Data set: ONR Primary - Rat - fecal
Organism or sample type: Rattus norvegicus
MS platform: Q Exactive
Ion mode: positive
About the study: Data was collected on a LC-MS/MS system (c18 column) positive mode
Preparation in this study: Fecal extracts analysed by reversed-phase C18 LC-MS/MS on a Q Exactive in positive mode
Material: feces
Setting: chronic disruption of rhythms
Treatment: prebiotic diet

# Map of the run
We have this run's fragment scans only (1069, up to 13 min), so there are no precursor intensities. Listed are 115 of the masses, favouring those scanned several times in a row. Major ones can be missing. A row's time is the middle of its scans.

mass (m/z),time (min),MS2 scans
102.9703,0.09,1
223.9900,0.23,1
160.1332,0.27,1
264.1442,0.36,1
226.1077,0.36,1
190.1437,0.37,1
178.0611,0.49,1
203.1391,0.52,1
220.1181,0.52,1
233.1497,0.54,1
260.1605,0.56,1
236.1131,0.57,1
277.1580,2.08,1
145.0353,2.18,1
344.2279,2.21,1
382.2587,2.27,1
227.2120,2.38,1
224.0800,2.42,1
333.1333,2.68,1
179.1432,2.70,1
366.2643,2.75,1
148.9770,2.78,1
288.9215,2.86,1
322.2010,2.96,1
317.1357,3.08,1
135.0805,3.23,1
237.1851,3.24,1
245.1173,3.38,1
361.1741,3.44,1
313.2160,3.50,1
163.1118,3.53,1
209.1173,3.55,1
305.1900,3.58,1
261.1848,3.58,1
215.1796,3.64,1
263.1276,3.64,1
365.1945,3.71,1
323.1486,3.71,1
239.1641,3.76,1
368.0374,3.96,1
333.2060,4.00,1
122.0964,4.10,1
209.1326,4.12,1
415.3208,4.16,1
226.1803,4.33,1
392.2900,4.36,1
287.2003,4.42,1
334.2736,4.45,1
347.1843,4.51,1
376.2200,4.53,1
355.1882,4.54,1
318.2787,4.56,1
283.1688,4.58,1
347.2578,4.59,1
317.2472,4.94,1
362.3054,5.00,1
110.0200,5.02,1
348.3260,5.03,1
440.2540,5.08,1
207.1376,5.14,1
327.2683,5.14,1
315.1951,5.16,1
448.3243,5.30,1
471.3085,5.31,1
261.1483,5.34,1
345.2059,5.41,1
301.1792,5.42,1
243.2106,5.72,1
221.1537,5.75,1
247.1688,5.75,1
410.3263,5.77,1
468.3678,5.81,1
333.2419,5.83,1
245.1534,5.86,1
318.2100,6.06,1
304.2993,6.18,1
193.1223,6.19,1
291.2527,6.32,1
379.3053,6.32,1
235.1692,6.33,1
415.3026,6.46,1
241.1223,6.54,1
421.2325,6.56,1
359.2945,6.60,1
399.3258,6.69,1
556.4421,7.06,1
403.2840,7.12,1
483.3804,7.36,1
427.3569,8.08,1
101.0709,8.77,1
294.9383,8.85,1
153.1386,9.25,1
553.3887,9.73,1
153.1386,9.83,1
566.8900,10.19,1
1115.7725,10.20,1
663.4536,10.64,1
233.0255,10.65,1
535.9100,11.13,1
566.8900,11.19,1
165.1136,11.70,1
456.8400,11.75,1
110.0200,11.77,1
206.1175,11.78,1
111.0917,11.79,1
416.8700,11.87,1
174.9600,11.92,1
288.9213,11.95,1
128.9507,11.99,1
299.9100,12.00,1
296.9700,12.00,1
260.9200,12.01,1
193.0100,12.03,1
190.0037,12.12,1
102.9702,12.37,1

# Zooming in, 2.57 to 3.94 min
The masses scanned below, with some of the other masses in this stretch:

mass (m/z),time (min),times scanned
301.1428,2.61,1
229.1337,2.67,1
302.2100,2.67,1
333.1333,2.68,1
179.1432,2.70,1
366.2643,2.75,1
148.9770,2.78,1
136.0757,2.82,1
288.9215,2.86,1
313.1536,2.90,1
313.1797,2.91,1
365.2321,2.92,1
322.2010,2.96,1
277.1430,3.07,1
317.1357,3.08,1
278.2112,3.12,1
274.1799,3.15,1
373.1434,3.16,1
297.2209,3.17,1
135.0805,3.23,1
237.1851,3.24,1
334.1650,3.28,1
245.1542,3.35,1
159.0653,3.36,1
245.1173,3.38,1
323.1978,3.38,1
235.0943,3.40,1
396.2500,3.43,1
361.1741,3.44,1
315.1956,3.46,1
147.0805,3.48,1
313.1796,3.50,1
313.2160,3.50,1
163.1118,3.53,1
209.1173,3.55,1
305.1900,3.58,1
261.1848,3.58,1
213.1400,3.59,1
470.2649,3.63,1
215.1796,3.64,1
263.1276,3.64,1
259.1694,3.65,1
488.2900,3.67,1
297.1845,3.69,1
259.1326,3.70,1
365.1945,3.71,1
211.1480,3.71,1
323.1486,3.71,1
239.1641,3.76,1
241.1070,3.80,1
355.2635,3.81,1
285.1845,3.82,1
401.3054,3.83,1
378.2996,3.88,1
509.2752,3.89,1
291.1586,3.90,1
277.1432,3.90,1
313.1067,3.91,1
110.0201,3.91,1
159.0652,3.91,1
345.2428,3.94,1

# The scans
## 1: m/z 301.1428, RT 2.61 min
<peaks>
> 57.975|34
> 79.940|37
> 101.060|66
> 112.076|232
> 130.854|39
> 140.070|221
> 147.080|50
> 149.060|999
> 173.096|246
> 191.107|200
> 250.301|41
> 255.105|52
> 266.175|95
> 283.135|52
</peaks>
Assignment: Peaks explained: 191.107 C12H15O2+, 173.096 C12H13O+, 149.060 C9H9O2+. Ion formula C18H21O4+; adduct and structure open.

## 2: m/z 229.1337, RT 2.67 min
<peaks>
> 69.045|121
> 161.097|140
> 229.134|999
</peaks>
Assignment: Peaks explained: 161.097 C11H13O+, 69.045 C3H5N2+. Ion C14H17N2O+, likely [M+H]+ of C14H16N2O; structure open.

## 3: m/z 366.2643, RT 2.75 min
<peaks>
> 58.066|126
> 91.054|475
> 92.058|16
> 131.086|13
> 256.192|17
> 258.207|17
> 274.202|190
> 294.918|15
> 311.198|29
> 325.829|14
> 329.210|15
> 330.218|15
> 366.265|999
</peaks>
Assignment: Peaks explained: 274.202 C14H28NO4+, 91.054 C7H7+, 58.066 C3H8N+. Ion formula probably C21H36NO4+.

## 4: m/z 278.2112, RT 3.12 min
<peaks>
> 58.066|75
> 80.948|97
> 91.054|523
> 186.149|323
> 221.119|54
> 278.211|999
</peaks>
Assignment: Fragments: 186.149 C10H20NO2+, 91.054 C7H7+, 58.066 C3H8N+. Ion C17H28NO2+, likely [M]+ of C17H28NO2; structure open. Class: Benzene and substituted derivatives.
Possible structures for C17H28NO2 [M]+ (probability):
C[N+](C)(CCCCCCCC(=O)O)Cc1ccccc1 (in silico): 0.24
not listed: 0.76

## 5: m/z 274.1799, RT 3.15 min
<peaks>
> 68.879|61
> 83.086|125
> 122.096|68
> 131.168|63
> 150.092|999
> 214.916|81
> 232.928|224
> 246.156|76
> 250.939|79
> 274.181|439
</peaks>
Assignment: Ion C17H24NO2+, likely [M+H]+ of C17H23NO2; structure open.

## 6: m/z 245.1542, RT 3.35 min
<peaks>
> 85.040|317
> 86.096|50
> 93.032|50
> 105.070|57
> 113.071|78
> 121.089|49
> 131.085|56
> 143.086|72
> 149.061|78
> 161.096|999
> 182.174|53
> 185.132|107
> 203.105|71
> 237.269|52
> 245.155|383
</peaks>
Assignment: Ion formula probably C16H21O2+.

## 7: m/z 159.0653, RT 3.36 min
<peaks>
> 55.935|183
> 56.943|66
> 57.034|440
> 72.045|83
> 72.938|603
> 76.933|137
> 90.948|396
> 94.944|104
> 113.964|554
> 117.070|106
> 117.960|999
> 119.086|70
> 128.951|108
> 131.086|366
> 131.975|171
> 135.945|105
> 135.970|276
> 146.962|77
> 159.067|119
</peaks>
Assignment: Ion formula probably C7H11O4+. This scan alone may not settle the call. Some main peaks are unassigned, so the spectrum may be mixed.

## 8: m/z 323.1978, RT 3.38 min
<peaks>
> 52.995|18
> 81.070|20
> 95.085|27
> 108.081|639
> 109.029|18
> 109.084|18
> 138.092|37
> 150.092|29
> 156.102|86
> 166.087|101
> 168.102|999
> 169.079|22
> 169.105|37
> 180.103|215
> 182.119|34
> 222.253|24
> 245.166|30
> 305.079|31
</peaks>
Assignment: Peaks explained: 168.102 C9H14NO2+, 108.081 C7H10N+. Ion formula probably C17H27N2O4+.

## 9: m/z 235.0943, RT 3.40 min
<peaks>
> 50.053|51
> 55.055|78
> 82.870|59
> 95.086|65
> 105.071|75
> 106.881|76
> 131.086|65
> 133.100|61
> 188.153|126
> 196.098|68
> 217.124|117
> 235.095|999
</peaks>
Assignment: Ion formula C11H16NaO4+; adduct and structure open. This ion alone may not settle the call.

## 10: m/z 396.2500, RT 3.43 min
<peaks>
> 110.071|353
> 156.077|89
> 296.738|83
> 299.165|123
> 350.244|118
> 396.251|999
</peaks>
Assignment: Fragments: 350.244 C19H32N3O3+, 299.165 C19H23O3+, 110.071 C5H8N3+. Ion C20H34N3O5+, likely [M+H]+ of C20H33N3O5; structure open.
Possible structures for C20H33N3O5 [M+H]+ (probability):
O=C(O)CCCCCCCCCCCCC(=O)NC(Cc1cnc[nH]1)C(=O)O (in silico): 0.18
CCCCCCCCCCOC(=O)CCC(=O)NC(Cc1cnc[nH]1)C(=O)O (in silico): 0.03
not listed: 0.79

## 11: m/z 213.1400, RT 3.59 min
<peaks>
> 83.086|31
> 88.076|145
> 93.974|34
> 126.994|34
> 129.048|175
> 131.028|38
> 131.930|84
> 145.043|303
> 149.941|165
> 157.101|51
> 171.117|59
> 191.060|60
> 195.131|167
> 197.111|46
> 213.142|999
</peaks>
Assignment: Small ions: 171.117 C13H15+, 157.101 C12H13+, 83.086 C6H11+.

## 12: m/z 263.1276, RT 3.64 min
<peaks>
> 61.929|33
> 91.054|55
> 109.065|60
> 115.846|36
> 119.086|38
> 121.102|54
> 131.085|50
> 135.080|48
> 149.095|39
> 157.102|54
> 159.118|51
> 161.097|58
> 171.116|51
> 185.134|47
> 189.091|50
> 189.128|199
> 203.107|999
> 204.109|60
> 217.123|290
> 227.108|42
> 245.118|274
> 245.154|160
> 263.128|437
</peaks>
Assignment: Fragment formulas: 245.118 C15H17O3+, 217.123 C14H17O2+, 203.107 C13H15O2+, 189.128 C13H17O+, 161.097 C11H13O+, 109.065 C7H9O+. Ion formula C15H19O4+; adduct and structure open.

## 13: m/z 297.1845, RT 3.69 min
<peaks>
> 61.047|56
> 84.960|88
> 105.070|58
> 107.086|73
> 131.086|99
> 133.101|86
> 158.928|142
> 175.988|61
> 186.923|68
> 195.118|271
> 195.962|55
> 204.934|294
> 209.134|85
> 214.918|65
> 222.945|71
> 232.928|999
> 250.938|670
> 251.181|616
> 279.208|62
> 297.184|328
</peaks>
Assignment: Losses from the precursor: CH2O2 to 251.181. Ion formula C20H25O2+; adduct and structure open. This scan alone may not settle the call. Some main peaks are unassigned, so the spectrum may be mixed.

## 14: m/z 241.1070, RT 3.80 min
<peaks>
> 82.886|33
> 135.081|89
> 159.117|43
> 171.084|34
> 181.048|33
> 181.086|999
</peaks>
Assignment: Assigned product ions: 181.086 C10H13O3+, 135.081 C9H11O+. Ion formula C12H17O5+; adduct and structure open.

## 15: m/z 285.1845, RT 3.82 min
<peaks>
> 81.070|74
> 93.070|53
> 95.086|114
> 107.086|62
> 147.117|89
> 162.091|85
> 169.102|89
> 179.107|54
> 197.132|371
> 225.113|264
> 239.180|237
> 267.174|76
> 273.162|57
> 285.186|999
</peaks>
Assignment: Ion formula C19H25O2+; adduct and structure open.
Possible structures (probability):
3-(3,4-dimethylphenyl)adamantane-1-carboxylic acid, Cc1ccc(C23CC4CC(CC(C(=O)O)(C4)C2)C3)cc1C as [M+H]+: 0.16
CC(C)c1ccc2c(c1)CCC1C(C)(C(=O)O)CCCC21O as [M+H-H2O]+: 0.08
CC1(C(=O)O)CCCC2(C)C3=CCC4CC3(CCC12)CC4=O as [M+H-H2O]+: 0.04
not listed: 0.72

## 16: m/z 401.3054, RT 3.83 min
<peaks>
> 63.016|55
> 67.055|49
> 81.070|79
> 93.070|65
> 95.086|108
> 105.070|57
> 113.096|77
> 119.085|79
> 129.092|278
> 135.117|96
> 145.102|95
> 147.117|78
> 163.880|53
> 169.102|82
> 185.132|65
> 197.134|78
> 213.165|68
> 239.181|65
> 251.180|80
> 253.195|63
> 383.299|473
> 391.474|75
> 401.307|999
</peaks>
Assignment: Fragment formulas: 169.102 C13H13+, 145.102 C11H13+, 135.117 C10H15+, 129.092 C7H13O2+, 95.086 C7H11+, 81.070 C6H9+. Ion formula C26H41O3+; adduct and structure open.
Possible structures for C26H40O3 [M+H]+ (probability):
CC(CCC(=O)O)C1CCC2C3CC=C4C(C)(C)C(=O)CCC4(C)C3CCC12C: 0.13
CC(=O)C12CCCCC1CC1C3CC(C)C4(O)CC(=O)CCC4(C)C3CCC12C: 0.06
3-hydroxy-24,25,26,27-tetranortirucall-7-ene-23(21)-lactone, CC1(C)C(O)CCC2(C)C3CCC4(C)C(C5COC(=O)C5)CCC4(C)C3=CCC12: 0.06
not listed: 0.75

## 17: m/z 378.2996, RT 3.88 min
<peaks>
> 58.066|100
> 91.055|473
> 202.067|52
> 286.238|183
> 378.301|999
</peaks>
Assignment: Ion formula C23H40NO3+; adduct and structure open.

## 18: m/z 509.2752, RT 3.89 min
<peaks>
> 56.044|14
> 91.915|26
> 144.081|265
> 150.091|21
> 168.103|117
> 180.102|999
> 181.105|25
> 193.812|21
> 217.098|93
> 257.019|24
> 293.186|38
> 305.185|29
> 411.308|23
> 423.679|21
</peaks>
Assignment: Small ions: 168.103 C9H14NO2+, 144.081 C10H10N+. Ranked ion formulas (unconfirmed): C28H37N4O5+, score 0.11.

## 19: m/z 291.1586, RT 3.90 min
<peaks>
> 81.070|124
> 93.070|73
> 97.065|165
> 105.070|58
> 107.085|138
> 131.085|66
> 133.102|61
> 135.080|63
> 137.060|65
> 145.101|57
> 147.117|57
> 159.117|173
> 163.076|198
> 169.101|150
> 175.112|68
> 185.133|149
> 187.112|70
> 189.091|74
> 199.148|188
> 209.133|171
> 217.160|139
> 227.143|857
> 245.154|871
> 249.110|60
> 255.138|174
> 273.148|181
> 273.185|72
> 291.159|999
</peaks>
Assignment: Peaks explained: 273.148 C17H21O3+, 255.138 C17H19O2+, 245.154 C16H21O2+, 227.143 C16H19O+, 199.148 C15H19+, 163.076 C10H11O2+. Ion C17H23O4+, likely [M+H]+ of C17H22O4; structure open.

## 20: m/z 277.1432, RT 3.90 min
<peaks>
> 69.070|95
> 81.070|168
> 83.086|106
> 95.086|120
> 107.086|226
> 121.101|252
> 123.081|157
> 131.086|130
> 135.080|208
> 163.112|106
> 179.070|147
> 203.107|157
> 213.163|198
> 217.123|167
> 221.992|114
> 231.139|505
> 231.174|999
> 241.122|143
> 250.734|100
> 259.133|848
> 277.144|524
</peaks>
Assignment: Losses from the precursor: H2O to 259.133, 2 H2O to 241.122, CH2O2 to 231.139, C2H4O2 to 217.123. Fragments: 259.133 C16H19O3+, 231.139 C15H19O2+. Ion formula C16H21O4+; adduct and structure open.
Possible structures (probability):
CC(=CCC1=C(C)C(=O)C(C)=C(C)C1=O)CCC(=O)O as [M+H]+: 0.10
Cc1c(C)c(O)c(C=CC2(C)CCC(=O)O2)c(C)c1O as [M+H]+: 0.05
Tocopheronic acid, CC1=C(C)C(=O)C(CCC(C)(O)CCC(=O)O)=C(C)C1=O as [M+H-H2O]+: 0.04
not listed: 0.81

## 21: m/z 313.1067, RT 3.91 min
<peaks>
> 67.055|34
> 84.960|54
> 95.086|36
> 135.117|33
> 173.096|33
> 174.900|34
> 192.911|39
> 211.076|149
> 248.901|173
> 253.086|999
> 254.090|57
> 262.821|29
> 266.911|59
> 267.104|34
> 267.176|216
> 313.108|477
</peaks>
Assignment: Losses from the precursor: C2H4O2 to 253.086. Ion formula probably C18H17O5+. This spectrum alone may not be enough to confirm it.

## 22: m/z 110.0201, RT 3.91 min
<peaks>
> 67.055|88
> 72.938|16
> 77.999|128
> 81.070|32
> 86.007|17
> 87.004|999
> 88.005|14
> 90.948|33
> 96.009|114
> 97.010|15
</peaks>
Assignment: Likely inorganic or metal-containing ion. This scan alone may not settle the call.

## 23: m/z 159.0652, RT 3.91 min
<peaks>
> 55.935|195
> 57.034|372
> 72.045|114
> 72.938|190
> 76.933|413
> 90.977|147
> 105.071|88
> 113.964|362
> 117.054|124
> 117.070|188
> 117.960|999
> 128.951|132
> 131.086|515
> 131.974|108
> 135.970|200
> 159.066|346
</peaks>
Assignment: Losses from the precursor: C2H2O to 117.054. Ion formula probably C7H11O4+. This scan alone may not settle the call.

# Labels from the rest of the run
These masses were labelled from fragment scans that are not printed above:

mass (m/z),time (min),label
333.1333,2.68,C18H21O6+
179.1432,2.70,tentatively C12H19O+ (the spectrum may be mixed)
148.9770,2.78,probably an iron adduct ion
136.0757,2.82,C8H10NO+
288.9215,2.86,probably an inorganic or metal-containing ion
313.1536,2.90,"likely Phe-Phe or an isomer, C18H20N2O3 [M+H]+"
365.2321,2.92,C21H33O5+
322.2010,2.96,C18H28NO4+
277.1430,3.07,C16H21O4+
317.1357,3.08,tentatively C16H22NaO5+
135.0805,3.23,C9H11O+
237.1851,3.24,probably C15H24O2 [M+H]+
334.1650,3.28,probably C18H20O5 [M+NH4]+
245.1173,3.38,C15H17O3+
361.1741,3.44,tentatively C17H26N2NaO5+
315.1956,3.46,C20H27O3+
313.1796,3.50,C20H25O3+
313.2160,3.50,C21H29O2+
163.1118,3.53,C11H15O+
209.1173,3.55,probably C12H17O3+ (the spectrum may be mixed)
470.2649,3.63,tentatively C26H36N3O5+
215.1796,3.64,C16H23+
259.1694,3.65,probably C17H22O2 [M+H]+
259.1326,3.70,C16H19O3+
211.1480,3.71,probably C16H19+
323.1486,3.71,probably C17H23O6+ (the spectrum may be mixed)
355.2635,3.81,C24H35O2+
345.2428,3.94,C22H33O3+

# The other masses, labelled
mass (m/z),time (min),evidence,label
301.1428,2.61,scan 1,C18H21O4+
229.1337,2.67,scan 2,probably C14H16N2O [M+H]+
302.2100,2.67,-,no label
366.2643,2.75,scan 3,tentatively C21H36NO4+
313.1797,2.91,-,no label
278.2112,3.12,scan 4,probably C17H28NO2 [M]+
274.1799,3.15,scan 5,probably C17H23NO2 [M+H]+
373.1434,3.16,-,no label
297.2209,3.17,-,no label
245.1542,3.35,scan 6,tentatively C16H21O2+
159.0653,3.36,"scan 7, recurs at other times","tentatively C7H11O4+ (the spectrum may be mixed) (perhaps background, or a peak's tail)"
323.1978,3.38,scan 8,tentatively C17H27N2O4+
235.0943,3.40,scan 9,probably C11H16NaO4+
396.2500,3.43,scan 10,probably C20H33N3O5 [M+H]+
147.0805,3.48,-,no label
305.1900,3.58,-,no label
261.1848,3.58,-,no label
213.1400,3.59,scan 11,no label
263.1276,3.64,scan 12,C15H19O4+
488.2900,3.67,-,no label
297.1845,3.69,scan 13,probably C20H25O2+ (the spectrum may be mixed)
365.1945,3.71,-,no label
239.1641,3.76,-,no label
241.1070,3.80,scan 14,C12H17O5+
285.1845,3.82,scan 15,C19H25O2+
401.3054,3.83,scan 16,C26H41O3+
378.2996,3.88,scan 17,C23H40NO3+
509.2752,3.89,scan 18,no label
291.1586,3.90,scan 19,probably C17H22O4 [M+H]+
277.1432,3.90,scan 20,C16H21O4+
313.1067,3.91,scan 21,tentatively C18H17O5+
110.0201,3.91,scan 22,probably an inorganic or metal-containing ion
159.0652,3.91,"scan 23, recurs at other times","tentatively C7H11O4+ (perhaps background, or a peak's tail)"